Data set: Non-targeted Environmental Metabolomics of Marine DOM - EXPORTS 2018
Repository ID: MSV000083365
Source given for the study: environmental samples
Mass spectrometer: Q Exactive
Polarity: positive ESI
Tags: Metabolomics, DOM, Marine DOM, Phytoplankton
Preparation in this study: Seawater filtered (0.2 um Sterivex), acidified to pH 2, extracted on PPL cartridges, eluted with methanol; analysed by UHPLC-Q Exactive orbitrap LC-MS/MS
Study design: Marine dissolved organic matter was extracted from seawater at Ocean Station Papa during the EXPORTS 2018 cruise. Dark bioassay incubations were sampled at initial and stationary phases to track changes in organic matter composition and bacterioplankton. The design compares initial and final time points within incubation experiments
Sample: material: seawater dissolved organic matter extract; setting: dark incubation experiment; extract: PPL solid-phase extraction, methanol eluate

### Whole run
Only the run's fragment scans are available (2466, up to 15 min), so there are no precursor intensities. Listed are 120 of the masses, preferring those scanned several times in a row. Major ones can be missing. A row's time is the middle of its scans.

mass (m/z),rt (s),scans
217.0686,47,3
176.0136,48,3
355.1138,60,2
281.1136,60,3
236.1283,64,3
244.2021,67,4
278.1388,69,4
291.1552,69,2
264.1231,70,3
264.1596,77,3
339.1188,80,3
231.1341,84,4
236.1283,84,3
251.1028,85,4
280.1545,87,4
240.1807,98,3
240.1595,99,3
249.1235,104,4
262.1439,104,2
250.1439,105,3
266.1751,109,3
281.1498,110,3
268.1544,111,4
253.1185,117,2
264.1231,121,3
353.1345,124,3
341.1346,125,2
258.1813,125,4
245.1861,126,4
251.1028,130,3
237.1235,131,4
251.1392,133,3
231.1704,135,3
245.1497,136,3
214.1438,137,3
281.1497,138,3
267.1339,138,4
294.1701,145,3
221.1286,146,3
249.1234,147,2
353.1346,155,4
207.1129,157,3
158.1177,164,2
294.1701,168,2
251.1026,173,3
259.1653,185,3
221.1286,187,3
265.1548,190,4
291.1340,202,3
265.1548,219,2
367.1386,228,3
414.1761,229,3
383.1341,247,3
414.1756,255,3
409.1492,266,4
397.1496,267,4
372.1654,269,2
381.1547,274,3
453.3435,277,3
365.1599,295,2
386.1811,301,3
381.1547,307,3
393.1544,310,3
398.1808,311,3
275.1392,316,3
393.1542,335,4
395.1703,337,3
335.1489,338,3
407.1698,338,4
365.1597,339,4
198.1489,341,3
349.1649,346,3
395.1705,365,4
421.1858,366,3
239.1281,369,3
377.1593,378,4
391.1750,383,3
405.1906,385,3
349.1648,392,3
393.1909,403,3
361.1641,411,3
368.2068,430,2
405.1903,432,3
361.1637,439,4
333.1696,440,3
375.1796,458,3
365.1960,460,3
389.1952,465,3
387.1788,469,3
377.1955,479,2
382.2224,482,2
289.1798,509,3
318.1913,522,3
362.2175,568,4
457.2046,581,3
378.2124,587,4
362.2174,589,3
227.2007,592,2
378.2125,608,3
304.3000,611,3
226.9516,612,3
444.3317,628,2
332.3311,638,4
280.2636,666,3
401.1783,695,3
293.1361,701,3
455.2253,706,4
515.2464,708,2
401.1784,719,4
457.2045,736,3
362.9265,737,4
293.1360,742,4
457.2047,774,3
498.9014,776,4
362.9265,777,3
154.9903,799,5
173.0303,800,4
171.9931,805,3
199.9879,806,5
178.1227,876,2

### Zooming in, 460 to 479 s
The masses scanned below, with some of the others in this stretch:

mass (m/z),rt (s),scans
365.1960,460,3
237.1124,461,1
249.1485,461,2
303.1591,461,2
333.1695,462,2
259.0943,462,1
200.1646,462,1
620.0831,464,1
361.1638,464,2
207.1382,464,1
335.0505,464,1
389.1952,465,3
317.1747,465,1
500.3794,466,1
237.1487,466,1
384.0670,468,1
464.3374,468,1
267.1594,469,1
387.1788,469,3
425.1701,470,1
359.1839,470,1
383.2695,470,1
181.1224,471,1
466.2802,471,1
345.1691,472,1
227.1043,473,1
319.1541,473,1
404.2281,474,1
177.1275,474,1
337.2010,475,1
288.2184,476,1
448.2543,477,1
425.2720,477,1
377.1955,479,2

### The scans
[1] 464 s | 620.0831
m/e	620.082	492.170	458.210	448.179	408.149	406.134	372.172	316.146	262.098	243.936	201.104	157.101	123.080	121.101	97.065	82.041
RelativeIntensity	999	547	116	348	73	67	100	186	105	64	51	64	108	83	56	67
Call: Low-mass fragments fit 121.101 C9H13+, 97.065 C6H9O+.

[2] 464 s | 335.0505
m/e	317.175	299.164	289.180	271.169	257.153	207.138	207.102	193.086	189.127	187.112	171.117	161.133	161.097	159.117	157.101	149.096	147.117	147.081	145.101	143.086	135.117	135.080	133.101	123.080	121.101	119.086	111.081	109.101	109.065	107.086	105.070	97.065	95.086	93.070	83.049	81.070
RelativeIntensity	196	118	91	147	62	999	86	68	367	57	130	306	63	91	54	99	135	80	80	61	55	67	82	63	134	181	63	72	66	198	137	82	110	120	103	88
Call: Low-mass fragments fit 121.101 C9H13+, 119.086 C9H11+, 107.086 C8H11+, 105.070 C8H9+, 93.070 C7H9+.

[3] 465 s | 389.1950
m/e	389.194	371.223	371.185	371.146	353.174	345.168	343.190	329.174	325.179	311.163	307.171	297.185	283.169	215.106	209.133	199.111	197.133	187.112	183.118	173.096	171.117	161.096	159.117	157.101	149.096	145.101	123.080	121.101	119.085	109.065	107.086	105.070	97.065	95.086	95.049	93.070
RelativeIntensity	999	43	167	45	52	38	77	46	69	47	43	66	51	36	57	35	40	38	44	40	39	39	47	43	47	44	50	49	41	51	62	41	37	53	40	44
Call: Losses from the precursor: H2O to 371.185, CH2O2 to 343.190, CH2O2 + H2O to 325.179, C6H12O6 to 209.133. The ion is C22H29O6+. This scan alone may not settle the call. Estimated probability 0.97.

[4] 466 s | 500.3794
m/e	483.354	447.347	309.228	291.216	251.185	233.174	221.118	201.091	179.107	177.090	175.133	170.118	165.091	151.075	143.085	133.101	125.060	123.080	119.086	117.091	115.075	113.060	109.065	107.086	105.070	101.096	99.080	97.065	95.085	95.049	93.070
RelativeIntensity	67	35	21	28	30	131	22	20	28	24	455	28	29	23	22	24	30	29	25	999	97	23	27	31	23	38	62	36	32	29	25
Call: Assigned product ions: 175.133 C9H19O3+, 117.091 C6H13O2+. [M+NH4]+ of C24H50O9, probably PPG (8), CC(O)COC(C)COC(C)COC(C)COC(C)COC(C)COC(C)COC(C)CO. Estimated probability 0.75.
Candidates for C24H50O9 [M+NH4]+, with the chance of each:
- PPG (8), CC(O)COC(C)COC(C)COC(C)COC(C)COC(C)COC(C)COC(C)CO (75%)
- OCCCOCCCOCCCOCCCOCCCOCCCOCCCOCCCO (5%)
- CC(O)COC(C)COC(C)COC(C)COCC(C)OCC(C)OCC(C)OCC(C)O (4%)
- none of these (16%)

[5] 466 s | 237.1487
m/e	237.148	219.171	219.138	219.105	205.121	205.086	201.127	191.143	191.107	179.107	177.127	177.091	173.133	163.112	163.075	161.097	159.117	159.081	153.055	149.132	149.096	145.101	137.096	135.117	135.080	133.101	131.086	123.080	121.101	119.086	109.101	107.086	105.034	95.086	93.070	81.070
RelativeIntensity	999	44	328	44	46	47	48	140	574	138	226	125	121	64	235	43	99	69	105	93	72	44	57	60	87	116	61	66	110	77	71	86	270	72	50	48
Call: Losses from the precursor: H2O to 219.138, CH2O2 to 191.143, C2H6O to 191.107, C2H4O2 to 177.127. Likely formula C14H20O3 ([M+H]+, ion C14H21O3+). This scan alone may not settle the call. Estimated probability 0.84.

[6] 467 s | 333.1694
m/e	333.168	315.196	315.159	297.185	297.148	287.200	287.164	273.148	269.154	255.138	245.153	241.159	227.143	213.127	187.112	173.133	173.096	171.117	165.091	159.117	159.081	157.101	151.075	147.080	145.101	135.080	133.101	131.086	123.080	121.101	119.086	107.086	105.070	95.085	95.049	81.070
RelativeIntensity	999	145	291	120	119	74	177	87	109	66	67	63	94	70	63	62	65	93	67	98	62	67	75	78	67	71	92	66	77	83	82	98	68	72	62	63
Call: Losses from the precursor: H2O to 315.159, 2 H2O to 297.148, CH2O2 to 287.164, CH2O2 + H2O to 269.154. Low-mass fragments fit 171.117 C13H15+, 159.117 C12H15+, 133.101 C10H13+, 121.101 C9H13+, 107.086 C8H11+.

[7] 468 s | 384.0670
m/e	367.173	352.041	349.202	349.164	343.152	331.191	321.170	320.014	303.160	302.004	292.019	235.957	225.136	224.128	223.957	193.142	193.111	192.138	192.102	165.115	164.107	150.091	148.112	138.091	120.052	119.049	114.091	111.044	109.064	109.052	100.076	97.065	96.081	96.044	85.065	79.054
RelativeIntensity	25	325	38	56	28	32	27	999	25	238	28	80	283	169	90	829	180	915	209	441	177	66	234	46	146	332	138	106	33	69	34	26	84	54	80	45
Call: Losses from the precursor: CH4O to 352.041. Low-mass fragments fit 164.107 C10H14NO+, 148.112 C10H14N+, 114.091 C6H12NO+, 111.044 C6H7O2+, 96.081 C6H10N+.

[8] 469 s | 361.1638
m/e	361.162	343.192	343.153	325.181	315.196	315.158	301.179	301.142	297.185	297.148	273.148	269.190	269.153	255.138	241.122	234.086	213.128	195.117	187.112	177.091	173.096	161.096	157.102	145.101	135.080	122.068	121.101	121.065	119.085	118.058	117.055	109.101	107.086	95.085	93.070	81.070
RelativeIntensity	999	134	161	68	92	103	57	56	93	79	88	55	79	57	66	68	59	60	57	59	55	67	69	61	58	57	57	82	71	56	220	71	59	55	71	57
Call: Losses from the precursor: H2O to 343.153, CH2O2 to 315.158, C2H4O2 to 301.142, CH2O2 + H2O to 297.148. Low-mass fragments fit 121.065 C8H9O+, 119.085 C9H11+, 117.055 C5H9O3+, 109.101 C8H13+, 93.070 C7H9+.

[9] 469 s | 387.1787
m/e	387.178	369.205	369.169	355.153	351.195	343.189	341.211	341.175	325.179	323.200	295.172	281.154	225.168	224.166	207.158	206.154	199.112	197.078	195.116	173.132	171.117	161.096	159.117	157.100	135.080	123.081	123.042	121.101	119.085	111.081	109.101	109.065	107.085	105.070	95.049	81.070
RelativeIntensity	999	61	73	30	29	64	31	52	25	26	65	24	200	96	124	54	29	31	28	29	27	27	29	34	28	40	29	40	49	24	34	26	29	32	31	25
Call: Losses from the precursor: CH4O to 355.153, CO2 to 343.189. Likely formula C20H28O6 ([M+Na]+, ion C20H28NaO6+). This scan alone may not settle the call. Estimated probability 0.90.

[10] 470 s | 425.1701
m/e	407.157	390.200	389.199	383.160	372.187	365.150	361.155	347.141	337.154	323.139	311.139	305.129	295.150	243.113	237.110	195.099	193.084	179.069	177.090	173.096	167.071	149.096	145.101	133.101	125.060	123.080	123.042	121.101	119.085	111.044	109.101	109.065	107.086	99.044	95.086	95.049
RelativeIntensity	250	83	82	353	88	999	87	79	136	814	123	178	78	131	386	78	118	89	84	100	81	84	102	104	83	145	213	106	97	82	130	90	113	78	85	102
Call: Losses from the precursor: C2H2O to 383.160, C2H4O2 to 365.150. Peaks explained: 365.150 C21H21N2O4+, 323.139 C19H19N2O3+. Likely formula C23H24N2O6 ([M+H]+, ion C23H25N2O6+). Estimated probability 0.83.

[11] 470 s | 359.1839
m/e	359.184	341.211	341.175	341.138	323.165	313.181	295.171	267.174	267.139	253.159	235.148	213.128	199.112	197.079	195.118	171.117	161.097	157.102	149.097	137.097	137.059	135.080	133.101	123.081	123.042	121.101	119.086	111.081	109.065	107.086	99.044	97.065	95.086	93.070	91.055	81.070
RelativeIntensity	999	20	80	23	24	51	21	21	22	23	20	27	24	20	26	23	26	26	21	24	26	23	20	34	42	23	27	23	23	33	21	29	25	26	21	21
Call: Ion formula probably C19H28NaO5+. This ion alone may not settle the call. Estimated probability 0.74.

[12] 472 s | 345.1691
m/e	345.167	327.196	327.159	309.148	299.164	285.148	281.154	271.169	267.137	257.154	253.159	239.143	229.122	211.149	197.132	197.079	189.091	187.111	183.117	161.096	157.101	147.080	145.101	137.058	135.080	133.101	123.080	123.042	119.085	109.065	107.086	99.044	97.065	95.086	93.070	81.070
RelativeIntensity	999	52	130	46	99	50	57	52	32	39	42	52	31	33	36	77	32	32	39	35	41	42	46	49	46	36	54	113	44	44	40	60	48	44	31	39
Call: Losses from the precursor: H2O to 327.159, CH2O2 to 299.164, CH2O2 + H2O to 281.154, C2H2O3 to 271.169. Low-mass fragments fit 145.101 C11H13+, 135.080 C9H11O+, 119.085 C9H11+, 99.044 C5H7O2+, 97.065 C6H9O+.

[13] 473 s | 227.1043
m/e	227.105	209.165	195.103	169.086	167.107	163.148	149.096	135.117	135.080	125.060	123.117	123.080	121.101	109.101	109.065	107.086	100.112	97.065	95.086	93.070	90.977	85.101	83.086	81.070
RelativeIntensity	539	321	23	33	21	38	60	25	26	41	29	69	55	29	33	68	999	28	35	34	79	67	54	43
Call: The ion is C13H16NaO2+. This ion alone may not settle the call. Much of the strong signal is not assigned to this ion.

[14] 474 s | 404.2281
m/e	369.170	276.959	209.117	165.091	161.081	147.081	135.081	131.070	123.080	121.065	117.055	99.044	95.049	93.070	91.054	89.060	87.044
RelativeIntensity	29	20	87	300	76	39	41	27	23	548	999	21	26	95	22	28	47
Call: Assigned product ions: 165.091 C10H13O2+, 121.065 C8H9O+, 117.055 C5H9O3+. [M+NH4]+ of C19H30O8; best candidate, uncertain: COC(=O)COCCOCCOCCOCCOCCOc1ccccc1. Estimated probability 0.68. Class: Phenol ethers.
Candidates for C19H30O8 [M+NH4]+, with the chance of each:
- COC(=O)COCCOCCOCCOCCOCCOc1ccccc1 (68%)
- none of these (32%)

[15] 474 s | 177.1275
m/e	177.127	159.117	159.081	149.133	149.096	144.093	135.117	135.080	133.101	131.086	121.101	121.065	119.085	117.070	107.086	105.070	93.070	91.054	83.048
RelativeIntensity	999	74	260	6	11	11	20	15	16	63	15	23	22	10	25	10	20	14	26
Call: Losses from the precursor: H2O to 159.117, C2H6O to 131.086. The ion is C12H17O+.

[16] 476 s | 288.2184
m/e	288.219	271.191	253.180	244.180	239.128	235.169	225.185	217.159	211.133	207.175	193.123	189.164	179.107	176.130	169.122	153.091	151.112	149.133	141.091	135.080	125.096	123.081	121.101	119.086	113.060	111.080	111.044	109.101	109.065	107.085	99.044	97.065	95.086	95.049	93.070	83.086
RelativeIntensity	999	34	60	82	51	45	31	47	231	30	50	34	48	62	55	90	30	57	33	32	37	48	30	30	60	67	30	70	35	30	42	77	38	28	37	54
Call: Losses from the precursor: NH3 to 271.191. Low-mass fragments fit 169.122 C10H17O2+, 113.060 C6H9O2+, 111.080 C7H11O+, 109.101 C8H13+, 97.065 C6H9O+.

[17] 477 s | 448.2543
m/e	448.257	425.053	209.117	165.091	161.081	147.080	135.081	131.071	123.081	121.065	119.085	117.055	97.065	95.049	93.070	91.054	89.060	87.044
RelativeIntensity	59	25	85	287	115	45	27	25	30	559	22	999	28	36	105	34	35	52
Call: Assigned ions: 209.117 C12H17O3+, 165.091 C10H13O2+, 161.081 C7H13O4+, 121.065 C8H9O+, 117.055 C5H9O3+, 93.070 C7H9+. [M+NH4]+ of C21H34O9, probably COC(=O)COCCOCCOCCOCCOCCOCCOc1ccccc1. Estimated probability 0.71.
Candidates for C21H34O9 [M+NH4]+, with the chance of each:
- COC(=O)COCCOCCOCCOCCOCCOCCOc1ccccc1 (71%)
- none of these (29%)

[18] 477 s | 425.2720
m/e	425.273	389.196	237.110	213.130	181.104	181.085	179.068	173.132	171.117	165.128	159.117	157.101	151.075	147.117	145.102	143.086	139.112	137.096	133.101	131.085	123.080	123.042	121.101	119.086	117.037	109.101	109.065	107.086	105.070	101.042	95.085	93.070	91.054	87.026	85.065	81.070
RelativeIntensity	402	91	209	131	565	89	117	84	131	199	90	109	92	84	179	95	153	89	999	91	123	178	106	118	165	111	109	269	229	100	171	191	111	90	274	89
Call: Low-mass fragments fit 165.128 C11H17O+, 133.101 C10H13+, 107.086 C8H11+, 105.070 C8H9+, 85.065 C5H9O+. Formula candidates: C24H41O4S+, score 0.30.

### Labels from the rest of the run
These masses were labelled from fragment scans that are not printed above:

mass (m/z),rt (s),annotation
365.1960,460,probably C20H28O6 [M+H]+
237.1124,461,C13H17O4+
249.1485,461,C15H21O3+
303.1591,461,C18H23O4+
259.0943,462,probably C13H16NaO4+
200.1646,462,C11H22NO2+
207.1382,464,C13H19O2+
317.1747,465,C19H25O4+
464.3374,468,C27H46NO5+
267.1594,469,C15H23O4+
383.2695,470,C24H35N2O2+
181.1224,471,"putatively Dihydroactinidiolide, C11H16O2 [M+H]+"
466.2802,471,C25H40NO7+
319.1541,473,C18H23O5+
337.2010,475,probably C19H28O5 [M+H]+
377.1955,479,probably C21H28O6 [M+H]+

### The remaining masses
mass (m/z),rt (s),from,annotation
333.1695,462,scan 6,unknown
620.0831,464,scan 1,unknown
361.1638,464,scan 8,unknown
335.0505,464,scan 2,unknown
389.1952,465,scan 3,probably C22H29O6+
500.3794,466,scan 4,"likely PPG (8), C24H50O9 [M+NH4]+, usually a lab contaminant"
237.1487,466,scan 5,probably C14H20O3 [M+H]+
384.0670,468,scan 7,unknown
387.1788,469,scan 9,probably C20H28O6 [M+Na]+
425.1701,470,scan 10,probably C23H24N2O6 [M+H]+
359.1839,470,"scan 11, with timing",probably [M+Na]+ of the molecule that gives 337.2010 (C19H28O5)
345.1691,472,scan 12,unknown
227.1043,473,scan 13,probably C13H16NaO2+ (the spectrum may be mixed)
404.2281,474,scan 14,"tentatively COC(=O)COCCOCCOCCOCCOCCOc1ccccc1, C19H30O8 [M+NH4]+, usually a lab contaminant"
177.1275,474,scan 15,probably C12H17O+
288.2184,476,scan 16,unknown
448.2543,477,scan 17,"likely COC(=O)COCCOCCOCCOCCOCCOCCOc1ccccc1, C21H34O9 [M+NH4]+, usually a lab contaminant"
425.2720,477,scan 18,unknown

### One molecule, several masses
- At 475 s, 2 masses probably come from one molecule, C19H28O5: 337.2010 [M+H]+ and 359.1839 [M+Na]+.